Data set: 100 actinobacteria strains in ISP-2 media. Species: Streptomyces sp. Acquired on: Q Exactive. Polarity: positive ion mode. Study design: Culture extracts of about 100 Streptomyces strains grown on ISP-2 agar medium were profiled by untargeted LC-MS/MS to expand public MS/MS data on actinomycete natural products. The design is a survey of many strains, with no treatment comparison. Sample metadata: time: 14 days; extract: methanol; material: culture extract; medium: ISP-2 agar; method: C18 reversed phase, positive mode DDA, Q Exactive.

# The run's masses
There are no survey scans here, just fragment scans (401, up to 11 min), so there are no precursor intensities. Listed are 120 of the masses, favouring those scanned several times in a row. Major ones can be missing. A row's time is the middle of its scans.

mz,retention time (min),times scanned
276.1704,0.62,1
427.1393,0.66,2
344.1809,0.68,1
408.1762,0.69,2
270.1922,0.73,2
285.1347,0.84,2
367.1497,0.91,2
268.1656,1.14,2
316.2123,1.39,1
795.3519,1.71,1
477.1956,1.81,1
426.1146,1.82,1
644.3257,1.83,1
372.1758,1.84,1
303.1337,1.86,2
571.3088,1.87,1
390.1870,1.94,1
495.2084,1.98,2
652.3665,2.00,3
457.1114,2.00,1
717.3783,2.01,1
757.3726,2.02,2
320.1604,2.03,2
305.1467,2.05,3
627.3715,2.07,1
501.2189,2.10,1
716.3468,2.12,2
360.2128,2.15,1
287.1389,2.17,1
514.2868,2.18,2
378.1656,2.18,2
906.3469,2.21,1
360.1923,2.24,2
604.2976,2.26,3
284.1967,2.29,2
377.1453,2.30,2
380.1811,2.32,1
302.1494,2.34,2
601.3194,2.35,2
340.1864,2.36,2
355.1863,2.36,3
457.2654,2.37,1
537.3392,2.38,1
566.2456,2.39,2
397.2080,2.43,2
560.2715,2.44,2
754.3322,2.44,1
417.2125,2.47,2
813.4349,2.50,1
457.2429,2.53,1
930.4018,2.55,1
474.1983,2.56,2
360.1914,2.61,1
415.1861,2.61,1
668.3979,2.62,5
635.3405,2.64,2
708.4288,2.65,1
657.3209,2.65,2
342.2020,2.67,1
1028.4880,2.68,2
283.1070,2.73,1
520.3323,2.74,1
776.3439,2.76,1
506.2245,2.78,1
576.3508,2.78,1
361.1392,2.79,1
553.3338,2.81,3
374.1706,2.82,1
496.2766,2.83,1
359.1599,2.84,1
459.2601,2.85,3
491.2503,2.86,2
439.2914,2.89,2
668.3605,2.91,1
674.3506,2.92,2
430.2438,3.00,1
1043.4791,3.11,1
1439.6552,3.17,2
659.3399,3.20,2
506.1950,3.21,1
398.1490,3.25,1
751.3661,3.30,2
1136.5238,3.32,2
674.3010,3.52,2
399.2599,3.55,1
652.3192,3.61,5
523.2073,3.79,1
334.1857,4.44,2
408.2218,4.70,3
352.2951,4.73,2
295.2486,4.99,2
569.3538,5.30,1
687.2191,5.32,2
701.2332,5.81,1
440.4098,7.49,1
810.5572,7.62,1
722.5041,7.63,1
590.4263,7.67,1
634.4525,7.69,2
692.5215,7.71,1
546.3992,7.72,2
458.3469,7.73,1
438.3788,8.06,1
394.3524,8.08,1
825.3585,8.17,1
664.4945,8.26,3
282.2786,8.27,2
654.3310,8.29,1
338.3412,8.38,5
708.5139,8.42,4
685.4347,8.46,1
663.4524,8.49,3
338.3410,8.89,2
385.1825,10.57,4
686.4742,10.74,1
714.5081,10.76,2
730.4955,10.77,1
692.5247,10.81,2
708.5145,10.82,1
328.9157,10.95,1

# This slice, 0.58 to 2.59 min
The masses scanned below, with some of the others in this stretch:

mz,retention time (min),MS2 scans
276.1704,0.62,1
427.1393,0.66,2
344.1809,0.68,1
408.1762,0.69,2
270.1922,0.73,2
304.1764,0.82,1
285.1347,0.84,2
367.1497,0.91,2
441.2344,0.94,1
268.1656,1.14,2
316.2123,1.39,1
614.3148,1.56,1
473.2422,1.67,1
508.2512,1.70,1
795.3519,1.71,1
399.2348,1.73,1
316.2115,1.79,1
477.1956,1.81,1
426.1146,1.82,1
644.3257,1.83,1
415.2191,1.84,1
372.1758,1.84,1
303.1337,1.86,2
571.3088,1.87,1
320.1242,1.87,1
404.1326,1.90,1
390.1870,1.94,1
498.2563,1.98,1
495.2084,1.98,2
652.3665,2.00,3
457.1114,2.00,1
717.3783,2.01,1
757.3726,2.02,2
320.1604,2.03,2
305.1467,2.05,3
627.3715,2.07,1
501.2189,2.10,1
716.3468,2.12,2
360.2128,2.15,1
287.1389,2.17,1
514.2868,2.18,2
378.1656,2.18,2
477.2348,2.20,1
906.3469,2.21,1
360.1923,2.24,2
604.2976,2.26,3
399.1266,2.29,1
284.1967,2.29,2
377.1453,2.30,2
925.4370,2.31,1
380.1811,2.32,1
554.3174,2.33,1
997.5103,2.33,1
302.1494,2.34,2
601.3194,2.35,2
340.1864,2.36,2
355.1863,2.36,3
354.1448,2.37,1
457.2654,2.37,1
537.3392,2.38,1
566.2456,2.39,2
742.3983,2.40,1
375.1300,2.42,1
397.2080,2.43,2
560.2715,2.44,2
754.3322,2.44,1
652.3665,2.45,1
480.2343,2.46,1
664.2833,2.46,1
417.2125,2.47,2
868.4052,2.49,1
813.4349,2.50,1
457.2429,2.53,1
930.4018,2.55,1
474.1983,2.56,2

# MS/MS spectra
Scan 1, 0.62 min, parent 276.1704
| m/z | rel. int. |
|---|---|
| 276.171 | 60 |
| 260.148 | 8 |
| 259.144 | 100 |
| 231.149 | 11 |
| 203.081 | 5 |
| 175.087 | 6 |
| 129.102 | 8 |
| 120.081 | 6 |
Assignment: Ion C15H22N3O2+, likely [M+H]+ of C15H21N3O2; structure open. Confidence 0.72. Likely class: Carboxylic acids and derivatives.
Chance of each structure for C15H21N3O2 [M+H]+: 3-(4-aminobutyl)-6-benzylpiperazine-2,5-dione, NCCCCC1NC(=O)C(Cc2ccccc2)NC1=O, p=0.39 | something else, p=0.61
Annotated peaks: 276.171 precursor | 259.144 C15H19N2O2+ (loss of NH3) | 231.149 C14H19N2O+ (loss of CH3NO) | 203.081 C11H11N2O2+ (loss of C4H11N) | 175.087 C10H11N2O+ | 129.102 C6H13N2O+ | 120.081 C8H10N+

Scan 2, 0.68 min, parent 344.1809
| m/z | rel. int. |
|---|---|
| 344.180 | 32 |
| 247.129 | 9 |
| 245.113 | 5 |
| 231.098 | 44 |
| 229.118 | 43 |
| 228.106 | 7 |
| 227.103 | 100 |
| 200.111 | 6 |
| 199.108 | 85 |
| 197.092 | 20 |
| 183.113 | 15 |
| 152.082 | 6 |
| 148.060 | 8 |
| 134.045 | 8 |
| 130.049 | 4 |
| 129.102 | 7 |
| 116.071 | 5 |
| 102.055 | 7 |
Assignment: Ion C15H26N3O6+, likely [M+H]+ of C15H25N3O6; structure open. Confidence 0.98. Likely class: Carboxylic acids and derivatives.
Chance of each structure for C15H25N3O6 [M+H]+: Pro-Glu-Val, CC(C)C(NC(=O)C(CCC(=O)O)NC(=O)C1CCCN1)C(=O)O, p=0.43 | something else, p=0.57
Annotated peaks: 344.180 precursor | 247.129 C10H19N2O5+ (loss of C5H7NO) | 245.113 C10H17N2O5+ (loss of C5H9NO) | 231.098 C9H15N2O5+ | 229.118 C10H17N2O4+ | 227.103 C10H15N2O4+ | 199.108 C9H15N2O3+ | 197.092 C9H13N2O3+ | 183.113 C9H15N2O2+ | 152.082 C7H10N3O+ | 148.060 C5H10NO4+ | 134.045 C4H8NO4+ | 130.049 C5H8NO3+ | 129.102 C6H13N2O+ | 116.071 C5H10NO2+ | 102.055 C4H8NO2+

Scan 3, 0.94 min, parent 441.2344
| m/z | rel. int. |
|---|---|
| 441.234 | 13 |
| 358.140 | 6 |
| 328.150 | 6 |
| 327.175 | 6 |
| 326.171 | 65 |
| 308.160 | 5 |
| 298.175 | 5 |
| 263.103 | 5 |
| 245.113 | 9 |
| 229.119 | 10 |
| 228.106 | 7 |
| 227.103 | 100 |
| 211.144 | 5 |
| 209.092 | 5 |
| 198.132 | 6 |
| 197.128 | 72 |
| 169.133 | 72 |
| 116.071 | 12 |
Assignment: Ion C20H33N4O7+, likely [M+H]+ of C20H32N4O7; structure open. Confidence 0.97. Likely class: Polypeptides.
Chance of each structure for C20H32N4O7 [M+H]+: CC(C)C(NC(=O)C1CCCN1)C(=O)NC(CCC(=O)O)C(=O)N1CCCC1C(=O)O (in silico), p=0.22 | something else, p=0.78
Annotated peaks: 441.234 precursor | 328.150 C14H22N3O6+ | 326.171 C15H24N3O5+ | 308.160 C15H22N3O4+ | 298.175 C14H24N3O4+ | 263.103 C13H15N2O4+ | 245.113 C10H17N2O5+ | 229.119 C10H17N2O4+ | 227.103 C10H15N2O4+ | 211.144 C11H19N2O2+ | 209.092 C10H13N2O3+ | 197.128 C10H17N2O2+ | 169.133 C9H17N2O+ | 116.071 C5H10NO2+

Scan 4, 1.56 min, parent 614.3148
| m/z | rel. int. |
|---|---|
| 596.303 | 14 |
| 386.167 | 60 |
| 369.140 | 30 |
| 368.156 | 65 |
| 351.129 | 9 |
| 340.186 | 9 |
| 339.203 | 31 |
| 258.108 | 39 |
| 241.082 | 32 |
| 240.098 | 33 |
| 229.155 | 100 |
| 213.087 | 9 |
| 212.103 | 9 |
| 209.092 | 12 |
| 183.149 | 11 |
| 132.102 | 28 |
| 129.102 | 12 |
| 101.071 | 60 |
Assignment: Ion C26H44N7O10+, likely [M+H]+ of C26H43N7O10; structure open. Confidence 0.96. Likely class: Polypeptides.
Annotated peaks: 596.303 C26H42N7O9+ (loss of H2O) | 386.167 C15H24N5O7+ | 369.140 C15H21N4O7+ | 340.186 C16H26N3O5+ | 241.082 C10H13N2O5+ | 229.155 C11H21N2O3+ | 213.087 C9H13N2O4+ | 212.103 C9H14N3O3+ | 209.092 C10H13N2O3+ | 183.149 C10H19N2O+ | 132.102 C6H14NO2+ | 129.102 C6H13N2O+ | 101.071 C4H9N2O+

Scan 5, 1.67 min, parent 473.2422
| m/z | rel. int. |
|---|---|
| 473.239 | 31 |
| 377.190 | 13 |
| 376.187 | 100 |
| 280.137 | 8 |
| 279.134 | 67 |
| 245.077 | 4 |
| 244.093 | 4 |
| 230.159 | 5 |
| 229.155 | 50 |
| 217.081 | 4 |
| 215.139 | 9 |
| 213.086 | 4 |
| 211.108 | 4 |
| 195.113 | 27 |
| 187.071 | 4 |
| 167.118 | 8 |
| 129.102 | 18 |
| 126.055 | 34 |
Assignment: Ranked ion formulas (unconfirmed): C21H37N4O6S+ 0.11.

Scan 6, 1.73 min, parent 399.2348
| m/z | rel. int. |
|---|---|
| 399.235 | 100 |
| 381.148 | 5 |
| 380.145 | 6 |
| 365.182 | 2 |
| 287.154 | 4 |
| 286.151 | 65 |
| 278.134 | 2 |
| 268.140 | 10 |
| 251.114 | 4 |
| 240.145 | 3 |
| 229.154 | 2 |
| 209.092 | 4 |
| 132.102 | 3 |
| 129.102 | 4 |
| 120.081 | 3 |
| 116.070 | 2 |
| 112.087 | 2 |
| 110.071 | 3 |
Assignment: Ion C17H31N6O5+, likely [M+H]+ of C17H30N6O5; structure open. Confidence 0.94.
Annotated peaks: 399.235 precursor | 286.151 C11H20N5O4+ | 268.140 C11H18N5O3+ | 251.114 C11H15N4O3+ | 240.145 C10H18N5O2+ | 209.092 C10H13N2O3+ | 132.102 C6H14NO2+ | 129.102 C6H13N2O+ | 120.081 C8H10N+ | 110.071 C5H8N3+

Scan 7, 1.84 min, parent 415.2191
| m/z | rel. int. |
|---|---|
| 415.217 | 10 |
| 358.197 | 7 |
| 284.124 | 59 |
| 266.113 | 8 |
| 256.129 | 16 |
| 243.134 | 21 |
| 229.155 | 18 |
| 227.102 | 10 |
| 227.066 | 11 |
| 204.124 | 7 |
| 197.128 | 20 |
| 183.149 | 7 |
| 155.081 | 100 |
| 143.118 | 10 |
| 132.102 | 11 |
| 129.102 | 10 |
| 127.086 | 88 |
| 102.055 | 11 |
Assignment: Ion C18H31N4O7+, likely [M+H]+ of C18H30N4O7; structure open. Confidence 0.99. Likely class: Polypeptides.
Annotated peaks: 415.217 precursor | 358.197 C16H28N3O6+ (loss of C2H3NO) | 284.124 C12H18N3O5+ | 266.113 C12H16N3O4+ | 256.129 C11H18N3O4+ | 243.134 C11H19N2O4+ | 229.155 C11H21N2O3+ | 227.102 C10H15N2O4+ | 227.066 C9H11N2O5+ | 204.124 C9H18NO4+ | 197.128 C10H17N2O2+ | 183.149 C10H19N2O+ | 155.081 C7H11N2O2+ | 143.118 C7H15N2O+ | 132.102 C6H14NO2+ | 129.102 C6H13N2O+ | 127.086 C6H11N2O+ | 102.055 C4H8NO2+

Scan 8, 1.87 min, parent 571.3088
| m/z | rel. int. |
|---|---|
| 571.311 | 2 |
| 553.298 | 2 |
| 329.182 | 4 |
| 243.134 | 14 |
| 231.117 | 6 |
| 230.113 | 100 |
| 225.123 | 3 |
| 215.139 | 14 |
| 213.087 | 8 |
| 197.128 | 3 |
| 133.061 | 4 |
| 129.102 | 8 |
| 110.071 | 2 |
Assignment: Ion C25H43N6O9+, likely [M+H]+ of C25H42N6O9; structure open. Confidence 0.97. Likely class: Polypeptides.
Chance of each structure for C25H42N6O9 [M+H]+: CCC(C)C(NC(=O)C(N)CCC(=O)O)C(=O)NC(C(=O)N1CCCC1C(=O)NC(CC(N)=O)C(=O)O)C(C)C, p=0.49 | something else, p=0.51
Annotated peaks: 571.311 precursor | 243.134 C11H19N2O4+ | 230.113 C9H16N3O4+ | 215.139 C10H19N2O3+ | 213.087 C9H13N2O4+ | 129.102 C6H13N2O+

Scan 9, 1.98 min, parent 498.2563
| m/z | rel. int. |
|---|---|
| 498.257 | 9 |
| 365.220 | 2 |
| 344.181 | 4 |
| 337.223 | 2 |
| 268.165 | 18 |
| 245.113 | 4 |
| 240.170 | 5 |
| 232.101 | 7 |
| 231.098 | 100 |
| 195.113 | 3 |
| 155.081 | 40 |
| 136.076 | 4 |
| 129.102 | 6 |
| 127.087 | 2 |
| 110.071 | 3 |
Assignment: Ion C22H36N5O8+, likely [M+H]+ of C22H35N5O8; structure open. Confidence 0.93. Likely class: Polypeptides.
Chance of each structure for C22H35N5O8 [M+H]+: CCC(C)C(NC(=O)C1CCCN1C(=O)CN)C(=O)N1CCCC1C(=O)NC(CC(=O)O)C(=O)O (in silico), p=0.06 | CC(C)CC(NC(=O)C1CCCN1C(=O)CN)C(=O)N1CCCC1C(=O)NC(CC(=O)O)C(=O)O (in silico), p=0.04 | something else, p=0.90
Annotated peaks: 498.257 precursor | 344.181 C15H26N3O6+ | 268.165 C13H22N3O3+ | 245.113 C10H17N2O5+ | 240.170 C12H22N3O2+ | 231.098 C9H15N2O5+ | 155.081 C7H11N2O2+ | 136.076 C8H10NO+ | 129.102 C6H13N2O+

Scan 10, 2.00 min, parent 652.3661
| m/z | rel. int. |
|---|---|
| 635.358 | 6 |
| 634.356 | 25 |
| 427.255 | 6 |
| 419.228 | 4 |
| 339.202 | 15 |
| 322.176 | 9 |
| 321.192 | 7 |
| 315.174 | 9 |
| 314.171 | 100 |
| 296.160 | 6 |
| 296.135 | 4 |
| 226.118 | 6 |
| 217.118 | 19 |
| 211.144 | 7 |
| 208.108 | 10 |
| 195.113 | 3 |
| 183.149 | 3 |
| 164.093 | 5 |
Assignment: Ion C30H50N7O9+, likely [M+H]+ of C30H49N7O9; structure open. Confidence 0.95. Likely class: Polypeptides.
Chance of each structure for C30H49N7O9 [M+H]+: CC(C)CC(NC(=O)C1CCCN1C(=O)C(N)CCC(N)=O)C(=O)N1CCCC1C(=O)N1CCCC1C(=O)NC(C(=O)O)C(C)O (in silico), p=0.16 | something else, p=0.84
Annotated peaks: 634.356 C30H48N7O8+ (loss of H2O) | 427.255 C20H35N4O6+ | 226.118 C10H16N3O3+ | 217.118 C9H17N2O4+ | 211.144 C11H19N2O2+ | 208.108 C10H14N3O2+ | 164.093 C7H10N5+

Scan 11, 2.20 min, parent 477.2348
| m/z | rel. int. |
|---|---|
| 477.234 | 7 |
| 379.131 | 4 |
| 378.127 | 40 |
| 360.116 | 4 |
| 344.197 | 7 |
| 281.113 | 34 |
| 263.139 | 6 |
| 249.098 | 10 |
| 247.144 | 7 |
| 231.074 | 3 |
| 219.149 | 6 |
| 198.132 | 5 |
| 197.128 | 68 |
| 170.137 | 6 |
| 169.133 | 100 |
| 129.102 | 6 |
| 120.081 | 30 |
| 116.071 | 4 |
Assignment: Ion C23H33N4O7+, likely [M+H]+ of C23H32N4O7; structure open. Confidence 0.99. Likely class: Polypeptides.
Chance of each structure for C23H32N4O7 [M+H]+: CC(C)C(NC(=O)C1CCCN1)C(=O)NC(Cc1ccccc1)C(=O)NC(CC(=O)O)C(=O)O (in silico), p=0.17 | something else, p=0.83
Annotated peaks: 477.234 precursor | 344.197 C19H26N3O3+ | 281.113 C13H17N2O5+ | 263.139 C14H19N2O3+ | 247.144 C14H19N2O2+ | 219.149 C13H19N2O+ | 197.128 C10H17N2O2+ | 169.133 C9H17N2O+ | 129.102 C6H13N2O+ | 120.081 C8H10N+

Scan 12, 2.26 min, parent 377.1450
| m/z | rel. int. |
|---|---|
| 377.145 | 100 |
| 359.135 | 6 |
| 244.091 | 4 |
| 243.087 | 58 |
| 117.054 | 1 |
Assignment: Likely Riboflavin, Cc1cc2nc3c(=O)[nH]c(=O)nc-3n(CC(O)C(O)C(O)CO)c2cc1C (C17H20N4O6, [M+H]+). Confidence 0.90. Likely class: Pteridines and derivatives.
Chance of each structure for C17H20N4O6 [M+H]+: Riboflavin, Cc1cc2nc3c(=O)[nH]c(=O)nc-3n(CC(O)C(O)C(O)CO)c2cc1C, p=0.90 | something else, p=0.10
Annotated peaks: 377.145 precursor | 359.135 C17H19N4O5+ (loss of H2O)

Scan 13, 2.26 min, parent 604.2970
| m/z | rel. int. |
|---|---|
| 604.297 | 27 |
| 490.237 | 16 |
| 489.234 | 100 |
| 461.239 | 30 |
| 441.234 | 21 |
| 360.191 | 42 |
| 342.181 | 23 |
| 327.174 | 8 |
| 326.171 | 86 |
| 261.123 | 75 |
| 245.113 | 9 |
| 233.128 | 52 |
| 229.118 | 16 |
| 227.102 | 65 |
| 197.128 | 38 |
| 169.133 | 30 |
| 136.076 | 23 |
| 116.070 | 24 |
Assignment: [M+H]+ of C29H41N5O9; probably beta-casochemotide-1, CC(C)C(NC(=O)C1CCCN1C(=O)C(N)Cc1ccc(O)cc1)C(=O)NC(CCC(=O)O)C(=O)N1CCCC1C(=O)O or a near isomer. Confidence 0.74. Likely class: Polypeptides.
Annotated peaks: 604.297 precursor | 489.234 C24H33N4O7+ | 461.239 C23H33N4O6+ | 441.234 C20H33N4O7+ | 360.191 C19H26N3O4+ | 342.181 C19H24N3O3+ | 326.171 C15H24N3O5+ | 261.123 C14H17N2O3+ | 245.113 C10H17N2O5+ | 233.128 C13H17N2O2+ | 229.118 C10H17N2O4+ | 227.102 C10H15N2O4+ | 197.128 C10H17N2O2+ | 169.133 C9H17N2O+ | 136.076 C8H10NO+ | 116.070 C5H10NO2+

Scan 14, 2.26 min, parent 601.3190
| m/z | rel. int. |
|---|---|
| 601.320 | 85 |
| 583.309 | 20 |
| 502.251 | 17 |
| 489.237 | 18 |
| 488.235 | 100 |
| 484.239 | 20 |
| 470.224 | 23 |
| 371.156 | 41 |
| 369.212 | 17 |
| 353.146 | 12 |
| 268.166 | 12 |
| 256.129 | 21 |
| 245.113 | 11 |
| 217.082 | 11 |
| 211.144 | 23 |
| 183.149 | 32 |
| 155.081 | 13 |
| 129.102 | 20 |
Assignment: Ion C26H45N6O10+, likely [M+H]+ of C26H44N6O10; structure open. Confidence 0.98. Likely class: Polypeptides.
Annotated peaks: 601.320 precursor | 583.309 C26H43N6O9+ (loss of H2O) | 502.251 C21H36N5O9+ (loss of C5H9NO) | 488.235 C20H34N5O9+ | 484.239 C21H34N5O8+ | 470.224 C20H32N5O8+ | 371.156 C15H23N4O7+ | 268.166 C13H22N3O3+ | 256.129 C11H18N3O4+ | 245.113 C10H17N2O5+ | 217.082 C8H13N2O5+ | 211.144 C11H19N2O2+ | 183.149 C10H19N2O+ | 155.081 C7H11N2O2+ | 129.102 C6H13N2O+

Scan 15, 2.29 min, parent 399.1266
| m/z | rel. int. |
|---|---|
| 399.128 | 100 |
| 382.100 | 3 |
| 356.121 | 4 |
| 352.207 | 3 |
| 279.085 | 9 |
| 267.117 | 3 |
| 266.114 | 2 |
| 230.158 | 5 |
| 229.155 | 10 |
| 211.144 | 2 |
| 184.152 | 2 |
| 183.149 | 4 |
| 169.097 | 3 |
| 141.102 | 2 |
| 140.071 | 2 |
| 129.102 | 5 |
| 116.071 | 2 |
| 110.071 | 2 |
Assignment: Elutes with scan 12, and the two masses fit one molecule, C17H20N4O6, as [M+H]+ there and [M+Na]+ here. The ion is then C17H20N4NaO6+.
Annotated peaks: 399.128 precursor | 382.100 C17H17N3NaO6+ (loss of NH3) | 356.121 C16H19N3NaO5+ (loss of HNCO) | 266.114 C12H16N3O4+ | 169.097 C8H13N2O2+ | 141.102 C7H13N2O+ | 140.071 C7H10NO2+ | 129.102 C6H13N2O+ | 116.071 C5H10NO2+ | 110.071 C5H8N3+

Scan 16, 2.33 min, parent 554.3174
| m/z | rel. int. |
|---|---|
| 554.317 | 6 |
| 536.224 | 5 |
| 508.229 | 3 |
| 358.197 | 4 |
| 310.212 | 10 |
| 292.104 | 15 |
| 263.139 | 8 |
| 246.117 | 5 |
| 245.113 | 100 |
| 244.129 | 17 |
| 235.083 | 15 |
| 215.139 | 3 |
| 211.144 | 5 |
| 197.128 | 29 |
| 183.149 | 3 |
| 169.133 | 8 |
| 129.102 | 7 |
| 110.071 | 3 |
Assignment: Ion C26H44N5O8+, likely [M+H]+ of C26H43N5O8; structure open. Confidence 0.76.
Chance of each structure for C26H43N5O8 [M+H]+: CCC(C)C(NC(=O)C1CCCN1C(=O)C(N)C(C)C)C(=O)N1CCCC1C(=O)NC(CCC(=O)O)C(=O)O (in silico), p=0.11 | something else, p=0.89
Annotated peaks: 554.317 precursor | 310.212 C16H28N3O3+ | 263.139 C14H19N2O3+ | 245.113 C10H17N2O5+ | 244.129 C10H18N3O4+ | 211.144 C11H19N2O2+ | 197.128 C10H17N2O2+ | 169.133 C9H17N2O+ | 129.102 C6H13N2O+

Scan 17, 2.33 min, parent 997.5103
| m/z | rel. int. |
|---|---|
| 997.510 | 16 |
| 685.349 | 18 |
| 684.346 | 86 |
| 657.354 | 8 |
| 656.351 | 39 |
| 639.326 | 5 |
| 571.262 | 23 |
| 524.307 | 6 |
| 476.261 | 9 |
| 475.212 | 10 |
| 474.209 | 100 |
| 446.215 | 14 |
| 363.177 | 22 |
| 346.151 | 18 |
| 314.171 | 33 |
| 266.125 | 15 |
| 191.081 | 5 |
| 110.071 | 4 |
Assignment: Ion C46H69N12O13+, likely [M+H]+ of C46H68N12O13; structure open. Confidence 0.73.
Chance of each structure for C46H68N12O13 [M+H]+: CC(C)CC(NC(=O)C1CCCN1C(=O)C(CCC(N)=O)NC(=O)C(Cc1cnc[nH]1)NC(=O)C1CCCN1C(=O)C1CCC(=O)N1)C(=O)N1CCCC1C(=O)N1CCCC1C(=O)NC(C(=O)O)C(C)O (in silico), p=0.08 | CCC(C)C(NC(=O)C1CCCN1C(=O)C(CCC(N)=O)NC(=O)C(Cc1cnc[nH]1)NC(=O)C1CCCN1C(=O)C1CCC(=O)N1)C(=O)N1CCCC1C(=O)N1CCCC1C(=O)NC(C(=O)O)C(C)O (in silico), p=0.03 | something else, p=0.89
Annotated peaks: 997.510 precursor | 191.081 C10H11N2O2+ | 110.071 C5H8N3+

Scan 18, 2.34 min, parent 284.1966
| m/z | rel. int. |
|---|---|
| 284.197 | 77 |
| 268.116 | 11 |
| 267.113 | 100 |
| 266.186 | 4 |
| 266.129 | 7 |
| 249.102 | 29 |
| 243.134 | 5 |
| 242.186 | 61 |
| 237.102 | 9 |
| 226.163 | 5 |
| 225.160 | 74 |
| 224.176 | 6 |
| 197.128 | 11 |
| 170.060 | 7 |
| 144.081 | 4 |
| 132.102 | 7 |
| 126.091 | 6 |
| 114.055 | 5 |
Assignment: Ion formula probably C14H26N3O3+. Confidence 0.53.
Annotated peaks: 284.197 precursor | 242.186 C12H24N3O2+ (loss of C2H2O) | 225.160 C12H21N2O2+ (loss of C2H5NO) | 224.176 C12H22N3O+ (loss of C2H4O2) | 197.128 C10H17N2O2+ (loss of C4H9NO) | 132.102 C6H14NO2+ | 126.091 C7H12NO+ | 114.055 C5H8NO2+

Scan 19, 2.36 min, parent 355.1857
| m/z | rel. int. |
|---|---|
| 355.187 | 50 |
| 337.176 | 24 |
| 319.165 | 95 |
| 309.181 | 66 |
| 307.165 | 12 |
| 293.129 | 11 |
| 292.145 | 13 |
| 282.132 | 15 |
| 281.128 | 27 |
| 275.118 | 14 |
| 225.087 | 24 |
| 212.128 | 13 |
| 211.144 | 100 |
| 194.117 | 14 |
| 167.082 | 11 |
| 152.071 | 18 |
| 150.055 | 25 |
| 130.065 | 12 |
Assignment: Ion C17H27N2O6+, likely [M+H]+ of C17H26N2O6; structure open. Confidence 0.82.
Chance of each structure for C17H26N2O6 [M+H]+: CC(C)CC1C(=O)N2CCCC2C2(O)OC(C(=O)O)(C(C)C)C(=O)N12, p=0.43 | CC(C)(CO)C(O)C(=O)NCCC(=O)NCCc1ccc(O)c(O)c1, p=0.03 | something else, p=0.54
Annotated peaks: 355.187 precursor | 337.176 C17H25N2O5+ (loss of H2O) | 319.165 C17H23N2O4+ (loss of 2 H2O) | 309.181 C16H25N2O4+ (loss of CH2O2) | 307.165 C16H23N2O4+ (loss of CH4O2) | 225.087 C10H13N2O4+ | 212.128 C11H18NO3+ | 211.144 C11H19N2O2+ | 194.117 C11H16NO2+ | 167.082 C8H11N2O2+ | 152.071 C8H10NO2+ | 150.055 C8H8NO2+ | 130.065 C9H8N+

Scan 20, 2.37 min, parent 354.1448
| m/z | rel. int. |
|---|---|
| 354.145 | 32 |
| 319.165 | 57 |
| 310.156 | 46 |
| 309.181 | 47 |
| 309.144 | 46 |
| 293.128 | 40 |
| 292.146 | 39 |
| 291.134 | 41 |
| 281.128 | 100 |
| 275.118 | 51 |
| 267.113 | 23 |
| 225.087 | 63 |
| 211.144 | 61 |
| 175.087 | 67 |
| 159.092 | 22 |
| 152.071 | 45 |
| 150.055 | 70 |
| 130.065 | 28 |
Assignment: [M+H]+ of C19H19N3O4; a weak lead is Cc1ncc(CO)c(C2NC(C(=O)O)Cc3c2[nH]c2ccccc32)c1O or something close to it. Confidence 0.50.
Chance of each structure for C19H19N3O4 [M+H]+: Cc1ncc(CO)c(C2NC(C(=O)O)Cc3c2[nH]c2ccccc32)c1O, p=0.40 | Cc1ncc(CO)c(C=NC(Cc2c[nH]c3ccccc23)C(=O)O)c1O, p=0.05 | O=C(O)C1=CC(=CC=NC(Cc2c[nH]c3ccccc23)C(=O)O)CCN1, p=0.04 | something else, p=0.51
Annotated peaks: 354.145 precursor | 310.156 C18H20N3O2+ (loss of CO2) | 293.128 C18H17N2O2+ (loss of CH3NO2) | 292.146 C18H18N3O+ (loss of CH2O3) | 281.128 C17H17N2O2+ (loss of C2H3NO2) | 275.118 C18H15N2O+ (loss of CH5NO3) | 267.113 C16H15N2O2+ (loss of C3H5NO2) | 225.087 C10H13N2O4+ | 175.087 C10H11N2O+ | 159.092 C10H11N2+ | 152.071 C8H10NO2+ | 150.055 C8H8NO2+ | 130.065 C9H8N+

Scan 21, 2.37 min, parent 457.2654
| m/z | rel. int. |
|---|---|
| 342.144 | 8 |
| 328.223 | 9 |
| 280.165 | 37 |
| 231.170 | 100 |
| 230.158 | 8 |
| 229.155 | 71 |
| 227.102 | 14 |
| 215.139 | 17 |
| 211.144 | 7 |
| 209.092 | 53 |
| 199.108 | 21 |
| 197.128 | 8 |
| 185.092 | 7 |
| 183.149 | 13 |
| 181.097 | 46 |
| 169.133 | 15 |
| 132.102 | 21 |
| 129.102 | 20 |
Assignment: Ion C21H37N4O7+, likely [M+H]+ of C21H36N4O7; structure open. Confidence 0.94. Likely class: Polypeptides.
Chance of each structure for C21H36N4O7 [M+H]+: CC(C)CC(NC(=O)C(NC(=O)C1CCCN1C(=O)C(N)CCC(=O)O)C(C)C)C(=O)O (in silico), p=0.07 | CCC(C)C(NC(=O)C(NC(=O)C1CCCN1C(=O)C(N)CCC(=O)O)C(C)C)C(=O)O (in silico), p=0.04 | something else, p=0.89
Annotated peaks: 328.223 C16H30N3O4+ | 280.165 C14H22N3O3+ | 231.170 C11H23N2O3+ | 229.155 C11H21N2O3+ | 227.102 C10H15N2O4+ | 215.139 C10H19N2O3+ | 211.144 C11H19N2O2+ | 209.092 C10H13N2O3+ | 199.108 C9H15N2O3+ | 197.128 C10H17N2O2+ | 185.092 C8H13N2O3+ | 183.149 C10H19N2O+ | 181.097 C9H13N2O2+ | 169.133 C9H17N2O+ | 132.102 C6H14NO2+ | 129.102 C6H13N2O+

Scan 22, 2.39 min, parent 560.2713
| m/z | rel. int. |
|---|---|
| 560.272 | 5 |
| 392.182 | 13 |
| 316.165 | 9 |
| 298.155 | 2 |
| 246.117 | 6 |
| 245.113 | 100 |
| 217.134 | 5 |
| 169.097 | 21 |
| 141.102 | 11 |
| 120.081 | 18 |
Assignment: [M+H]+ of C27H37N5O8; probably CC(N)C(=O)N1CCCC1C(=O)NC(Cc1ccccc1)C(=O)N1CCCC1C(=O)NC(CCC(=O)O)C(=O)O or a near isomer. Confidence 0.78. Likely class: Polypeptides.
Annotated peaks: 560.272 precursor | 392.182 C19H26N3O6+ | 316.165 C17H22N3O3+ | 245.113 C10H17N2O5+ | 217.134 C13H17N2O+ | 169.097 C8H13N2O2+ | 141.102 C7H13N2O+ | 120.081 C8H10N+

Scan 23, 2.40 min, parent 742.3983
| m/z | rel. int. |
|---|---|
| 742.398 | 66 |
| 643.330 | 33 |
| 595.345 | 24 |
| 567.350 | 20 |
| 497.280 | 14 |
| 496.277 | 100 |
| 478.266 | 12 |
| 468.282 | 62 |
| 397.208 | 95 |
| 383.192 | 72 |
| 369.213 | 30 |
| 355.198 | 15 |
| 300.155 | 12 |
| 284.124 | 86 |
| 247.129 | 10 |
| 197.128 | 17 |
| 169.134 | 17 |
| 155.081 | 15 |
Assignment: [M+H]+ of C33H55N7O12; a weak lead is CCC(C)C(NC(=O)C(CCC(=O)O)NC(=O)CNC(=O)C1CCCN1C(=O)C(N)C(C)C)C(=O)NC(C(=O)NC(CCC(=O)O)C(=O)O)C(C)C or something close to it. Confidence 0.53.
Annotated peaks: 742.398 precursor | 643.330 C28H47N6O11+ (loss of C5H9NO) | 197.128 C10H17N2O2+ | 169.134 C9H17N2O+ | 155.081 C7H11N2O2+

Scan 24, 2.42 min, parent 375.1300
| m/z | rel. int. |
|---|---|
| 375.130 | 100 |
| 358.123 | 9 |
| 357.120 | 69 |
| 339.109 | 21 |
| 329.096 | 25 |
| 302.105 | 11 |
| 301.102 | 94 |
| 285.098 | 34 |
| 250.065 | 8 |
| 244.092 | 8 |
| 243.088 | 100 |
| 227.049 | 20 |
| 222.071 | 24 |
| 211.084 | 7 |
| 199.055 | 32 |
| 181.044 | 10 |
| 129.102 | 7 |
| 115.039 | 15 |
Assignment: Ion C17H19N4O6+, likely [M+H]+ of C17H18N4O6; structure open. Confidence 0.99. Likely class: Pteridines and derivatives.
Chance of each structure for C17H18N4O6 [M+H]+: Vitamin B2 aldehyde, Cc1cc2nc3c(=O)[nH]c(=O)nc-3n(CC(O)C(O)C(O)C=O)c2cc1C, p=0.20 | Cc1cc2nc3c(=O)[nH]c(=O)nc-3n(CC3OC(O)C(O)C3O)c2cc1C, p=0.06 | something else, p=0.74
Annotated peaks: 375.130 precursor | 357.120 C17H17N4O5+ (loss of H2O) | 339.109 C17H15N4O4+ (loss of 2 H2O) | 285.098 C14H13N4O3+ (loss of C3H6O3) | 243.088 C12H11N4O2+ | 129.102 C6H13N2O+ | 115.039 C5H7O3+

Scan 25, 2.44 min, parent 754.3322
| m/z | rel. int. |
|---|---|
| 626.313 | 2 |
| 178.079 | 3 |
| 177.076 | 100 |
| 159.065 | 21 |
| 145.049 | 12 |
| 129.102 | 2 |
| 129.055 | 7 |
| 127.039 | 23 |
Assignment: Ion C29H56NO21+, likely [M+NH4]+ of C29H52O21; structure open. Confidence 0.81. Likely class: Organooxygen compounds.
Chance of each structure for C29H52O21 [M+NH4]+: COC1C(CO)OC(OCC2OC(OC3C(CO)OC(C)C(O)C3O)C(O)C(O)C2OC2OC(CO)C(OC)C(O)C2OCCO)C(O)C1O, p=0.43 | CCOC1C(CO)OC(OC2C(COC3OC(CO)C(OC4OC(CO)C(OCC)C(O)C4O)C(O)C3O)OC(OC)C(O)C2O)C(O)C1O, p=0.10 | COC1OC(CO)C(OC2OC(CO)C(OC3OC(CO)C(OC4OC(CO)C(O)C(OC)C4O)C(OC)C3O)C(OC)C2O)C(OC)C1O (in silico), p=0.05 | something else, p=0.42
Annotated peaks: 177.076 C7H13O5+ | 159.065 C7H11O4+ | 145.049 C6H9O4+ | 129.055 C6H9O3+ | 127.039 C6H7O3+

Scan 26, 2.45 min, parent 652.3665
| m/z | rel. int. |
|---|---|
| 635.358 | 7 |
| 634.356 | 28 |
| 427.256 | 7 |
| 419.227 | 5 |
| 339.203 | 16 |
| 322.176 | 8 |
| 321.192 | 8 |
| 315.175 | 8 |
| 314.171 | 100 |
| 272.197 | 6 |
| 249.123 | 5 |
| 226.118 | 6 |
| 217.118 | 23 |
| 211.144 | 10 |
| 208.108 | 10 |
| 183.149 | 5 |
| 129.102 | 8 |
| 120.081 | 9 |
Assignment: Ion C30H50N7O9+, likely [M+H]+ of C30H49N7O9; structure open. Confidence 0.94. Likely class: Polypeptides.
Chance of each structure for C30H49N7O9 [M+H]+: CC(C)CC(NC(=O)C1CCCN1C(=O)C(N)CCC(N)=O)C(=O)N1CCCC1C(=O)N1CCCC1C(=O)NC(C(=O)O)C(C)O (in silico), p=0.16 | something else, p=0.84
Annotated peaks: 634.356 C30H48N7O8+ (loss of H2O) | 427.256 C20H35N4O6+ | 322.176 C16H24N3O4+ | 272.197 C13H26N3O3+ | 249.123 C13H17N2O3+ | 226.118 C10H16N3O3+ | 217.118 C9H17N2O4+ | 211.144 C11H19N2O2+ | 208.108 C10H14N3O2+ | 183.149 C10H19N2O+ | 129.102 C6H13N2O+ | 120.081 C8H10N+

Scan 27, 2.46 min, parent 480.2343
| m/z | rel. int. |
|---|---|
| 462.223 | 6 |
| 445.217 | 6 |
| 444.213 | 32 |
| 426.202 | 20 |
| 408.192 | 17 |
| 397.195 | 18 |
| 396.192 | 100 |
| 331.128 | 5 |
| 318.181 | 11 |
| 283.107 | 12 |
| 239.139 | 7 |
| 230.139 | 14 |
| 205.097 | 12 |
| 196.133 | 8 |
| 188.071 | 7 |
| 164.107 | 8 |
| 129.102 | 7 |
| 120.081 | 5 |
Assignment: Neutral losses: 2 H2O to 444.213, 3 H2O to 426.202, C6H10O5 to 318.181. Ranked ion formulas (unconfirmed): C23H34N3O8+ 0.59. If right, neutral C23H33N3O8, [M+H]+. Assuming C23H34N3O8+: peaks explained: 462.223 C23H32N3O7+, 444.213 C23H30N3O6+, 426.202 C23H28N3O5+, 408.192 C23H26N3O4+, 396.192 C22H26N3O4+, 331.128 C17H19N2O5+, 318.181 C17H24N3O3+, 239.139 C12H19N2O3+, 230.139 C11H20NO4+, 205.097 C11H13N2O2+, 196.133 C11H18NO2+, 188.071 C11H10NO2+, 164.107 C10H14NO+, 129.102 C6H13N2O+, 120.081 C8H10N+.

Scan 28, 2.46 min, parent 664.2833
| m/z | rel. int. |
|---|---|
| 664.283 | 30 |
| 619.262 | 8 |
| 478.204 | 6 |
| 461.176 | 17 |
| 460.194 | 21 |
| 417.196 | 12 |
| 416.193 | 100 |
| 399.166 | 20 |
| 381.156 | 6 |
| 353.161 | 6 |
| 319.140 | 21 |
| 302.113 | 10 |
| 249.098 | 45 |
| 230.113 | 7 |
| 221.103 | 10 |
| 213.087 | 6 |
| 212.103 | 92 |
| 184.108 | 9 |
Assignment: Ion C31H38N9O8+, likely [M+H]+ of C31H37N9O8; structure open. Confidence 1.00. Likely class: Carboxylic acids and derivatives.
Annotated peaks: 664.283 precursor | 619.262 C30H35N8O7+ (loss of CH3NO) | 478.204 C20H28N7O7+ | 460.194 C20H26N7O6+ | 230.113 C9H16N3O4+ | 221.103 C10H13N4O2+ | 213.087 C9H13N2O4+ | 212.103 C9H14N3O3+ | 184.108 C8H14N3O2+

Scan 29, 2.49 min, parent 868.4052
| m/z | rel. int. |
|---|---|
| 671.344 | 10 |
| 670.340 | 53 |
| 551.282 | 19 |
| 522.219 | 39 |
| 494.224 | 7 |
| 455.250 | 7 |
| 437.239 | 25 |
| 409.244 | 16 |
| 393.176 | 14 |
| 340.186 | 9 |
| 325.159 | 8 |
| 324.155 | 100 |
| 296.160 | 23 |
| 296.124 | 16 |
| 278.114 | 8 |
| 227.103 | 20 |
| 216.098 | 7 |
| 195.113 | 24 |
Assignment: Ion formula probably C37H58N9O15+. A better scan would help confirm this. Confidence 0.77.
Annotated peaks: 227.103 C10H15N2O4+ | 216.098 C8H14N3O4+ | 195.113 C10H15N2O2+

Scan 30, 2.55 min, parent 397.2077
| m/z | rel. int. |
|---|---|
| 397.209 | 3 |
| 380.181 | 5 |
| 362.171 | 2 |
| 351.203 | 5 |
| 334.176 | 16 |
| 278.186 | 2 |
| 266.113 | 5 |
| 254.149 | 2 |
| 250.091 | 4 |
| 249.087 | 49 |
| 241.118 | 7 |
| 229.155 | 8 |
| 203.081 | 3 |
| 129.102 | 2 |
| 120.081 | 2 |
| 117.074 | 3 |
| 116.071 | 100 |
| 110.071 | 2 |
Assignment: Ion C18H29N4O6+, likely [M+H]+ of C18H28N4O6; structure open. Confidence 0.80.
Annotated peaks: 397.209 precursor | 380.181 C18H26N3O6+ (loss of NH3) | 351.203 C17H27N4O4+ (loss of CH2O2) | 334.176 C17H24N3O4+ (loss of CH5NO2) | 266.113 C12H16N3O4+ | 249.087 C12H13N2O4+ | 241.118 C11H17N2O4+ | 229.155 C11H21N2O3+ | 116.071 C5H10NO2+

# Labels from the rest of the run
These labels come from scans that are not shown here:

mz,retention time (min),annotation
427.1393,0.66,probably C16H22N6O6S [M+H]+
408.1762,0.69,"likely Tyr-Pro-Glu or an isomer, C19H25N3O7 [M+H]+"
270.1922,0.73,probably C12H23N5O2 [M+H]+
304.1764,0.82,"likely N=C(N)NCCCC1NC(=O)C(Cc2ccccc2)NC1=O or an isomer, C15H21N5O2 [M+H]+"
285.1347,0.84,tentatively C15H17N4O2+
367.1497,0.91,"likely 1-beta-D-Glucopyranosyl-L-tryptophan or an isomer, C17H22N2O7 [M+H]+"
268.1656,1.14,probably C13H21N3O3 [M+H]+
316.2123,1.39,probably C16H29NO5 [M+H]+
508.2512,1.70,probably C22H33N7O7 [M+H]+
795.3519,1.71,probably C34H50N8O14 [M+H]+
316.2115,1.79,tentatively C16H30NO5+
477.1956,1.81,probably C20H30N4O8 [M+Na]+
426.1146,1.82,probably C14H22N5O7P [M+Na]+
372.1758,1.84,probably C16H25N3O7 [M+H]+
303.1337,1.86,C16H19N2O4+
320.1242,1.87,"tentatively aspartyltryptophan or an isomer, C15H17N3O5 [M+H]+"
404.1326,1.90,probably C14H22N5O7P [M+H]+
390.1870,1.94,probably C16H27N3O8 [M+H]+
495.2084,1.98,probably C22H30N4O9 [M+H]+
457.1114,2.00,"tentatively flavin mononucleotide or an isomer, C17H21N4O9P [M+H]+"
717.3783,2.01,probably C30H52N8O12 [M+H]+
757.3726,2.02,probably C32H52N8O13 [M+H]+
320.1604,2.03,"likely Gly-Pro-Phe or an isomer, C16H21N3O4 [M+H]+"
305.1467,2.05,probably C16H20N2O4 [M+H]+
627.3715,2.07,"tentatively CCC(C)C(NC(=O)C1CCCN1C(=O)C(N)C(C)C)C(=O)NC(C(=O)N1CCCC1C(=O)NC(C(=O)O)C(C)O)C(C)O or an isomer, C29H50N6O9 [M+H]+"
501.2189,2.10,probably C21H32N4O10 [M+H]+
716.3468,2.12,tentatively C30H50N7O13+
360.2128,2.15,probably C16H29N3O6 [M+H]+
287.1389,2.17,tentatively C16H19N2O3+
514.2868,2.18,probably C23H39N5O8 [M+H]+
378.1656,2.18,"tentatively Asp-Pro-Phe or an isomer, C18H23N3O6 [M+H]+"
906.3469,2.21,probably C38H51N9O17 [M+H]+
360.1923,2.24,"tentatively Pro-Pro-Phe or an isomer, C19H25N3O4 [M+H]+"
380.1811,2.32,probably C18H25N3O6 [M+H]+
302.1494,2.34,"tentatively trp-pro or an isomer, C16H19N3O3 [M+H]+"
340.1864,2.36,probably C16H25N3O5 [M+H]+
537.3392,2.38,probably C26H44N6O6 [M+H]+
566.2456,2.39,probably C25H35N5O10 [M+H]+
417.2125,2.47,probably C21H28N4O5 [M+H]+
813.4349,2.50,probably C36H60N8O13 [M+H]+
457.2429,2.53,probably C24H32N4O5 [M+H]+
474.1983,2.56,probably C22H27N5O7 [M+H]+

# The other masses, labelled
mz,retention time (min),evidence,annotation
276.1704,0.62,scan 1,probably C15H21N3O2 [M+H]+
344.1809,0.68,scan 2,probably C15H25N3O6 [M+H]+
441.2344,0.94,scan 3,probably C20H32N4O7 [M+H]+
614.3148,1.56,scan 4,probably C26H43N7O10 [M+H]+
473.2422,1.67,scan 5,unknown
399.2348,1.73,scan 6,probably C17H30N6O5 [M+H]+
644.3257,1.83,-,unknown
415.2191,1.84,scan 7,probably C18H30N4O7 [M+H]+
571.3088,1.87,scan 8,probably C25H42N6O9 [M+H]+
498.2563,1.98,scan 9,probably C22H35N5O8 [M+H]+
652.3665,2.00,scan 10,probably C30H49N7O9 [M+H]+
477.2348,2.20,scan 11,probably C23H32N4O7 [M+H]+
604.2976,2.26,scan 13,"likely beta-casochemotide-1 or an isomer, C29H41N5O9 [M+H]+"
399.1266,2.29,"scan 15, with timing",probably [M+Na]+ of the molecule that gives 377.1453 (likely Riboflavin)
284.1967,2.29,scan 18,tentatively C14H26N3O3+
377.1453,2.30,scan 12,"likely Riboflavin, C17H20N4O6 [M+H]+"
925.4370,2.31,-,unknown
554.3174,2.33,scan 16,probably C26H43N5O8 [M+H]+
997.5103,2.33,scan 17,probably C46H68N12O13 [M+H]+
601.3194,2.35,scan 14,probably C26H44N6O10 [M+H]+
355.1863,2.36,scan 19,probably C17H26N2O6 [M+H]+
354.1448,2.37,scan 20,"tentatively Cc1ncc(CO)c(C2NC(C(=O)O)Cc3c2[nH]c2ccccc32)c1O or an isomer, C19H19N3O4 [M+H]+"
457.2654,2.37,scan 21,probably C21H36N4O7 [M+H]+
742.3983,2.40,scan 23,"tentatively CCC(C)C(NC(=O)C(CCC(=O)O)NC(=O)CNC(=O)C1CCCN1C(=O)C(N)C(C)C)C(=O)NC(C(=O)NC(CCC(=O)O)C(=O)O)C(C)C or an isomer, C33H55N7O12 [M+H]+"
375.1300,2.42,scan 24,probably C17H18N4O6 [M+H]+
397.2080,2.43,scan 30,probably C18H28N4O6 [M+H]+
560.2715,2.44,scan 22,"likely CC(N)C(=O)N1CCCC1C(=O)NC(Cc1ccccc1)C(=O)N1CCCC1C(=O)NC(CCC(=O)O)C(=O)O or an isomer, C27H37N5O8 [M+H]+"
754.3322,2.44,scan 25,probably C29H52O21 [M+NH4]+
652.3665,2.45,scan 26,probably C30H49N7O9 [M+H]+
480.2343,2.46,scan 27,unknown
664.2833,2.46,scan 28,probably C31H37N9O8 [M+H]+
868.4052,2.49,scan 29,tentatively C37H58N9O15+
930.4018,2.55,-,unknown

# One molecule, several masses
- At 2.30 min, 2 masses probably come from one molecule, likely Riboflavin (C17H20N4O6): 377.1453 [M+H]+ and 399.1266 [M+Na]+.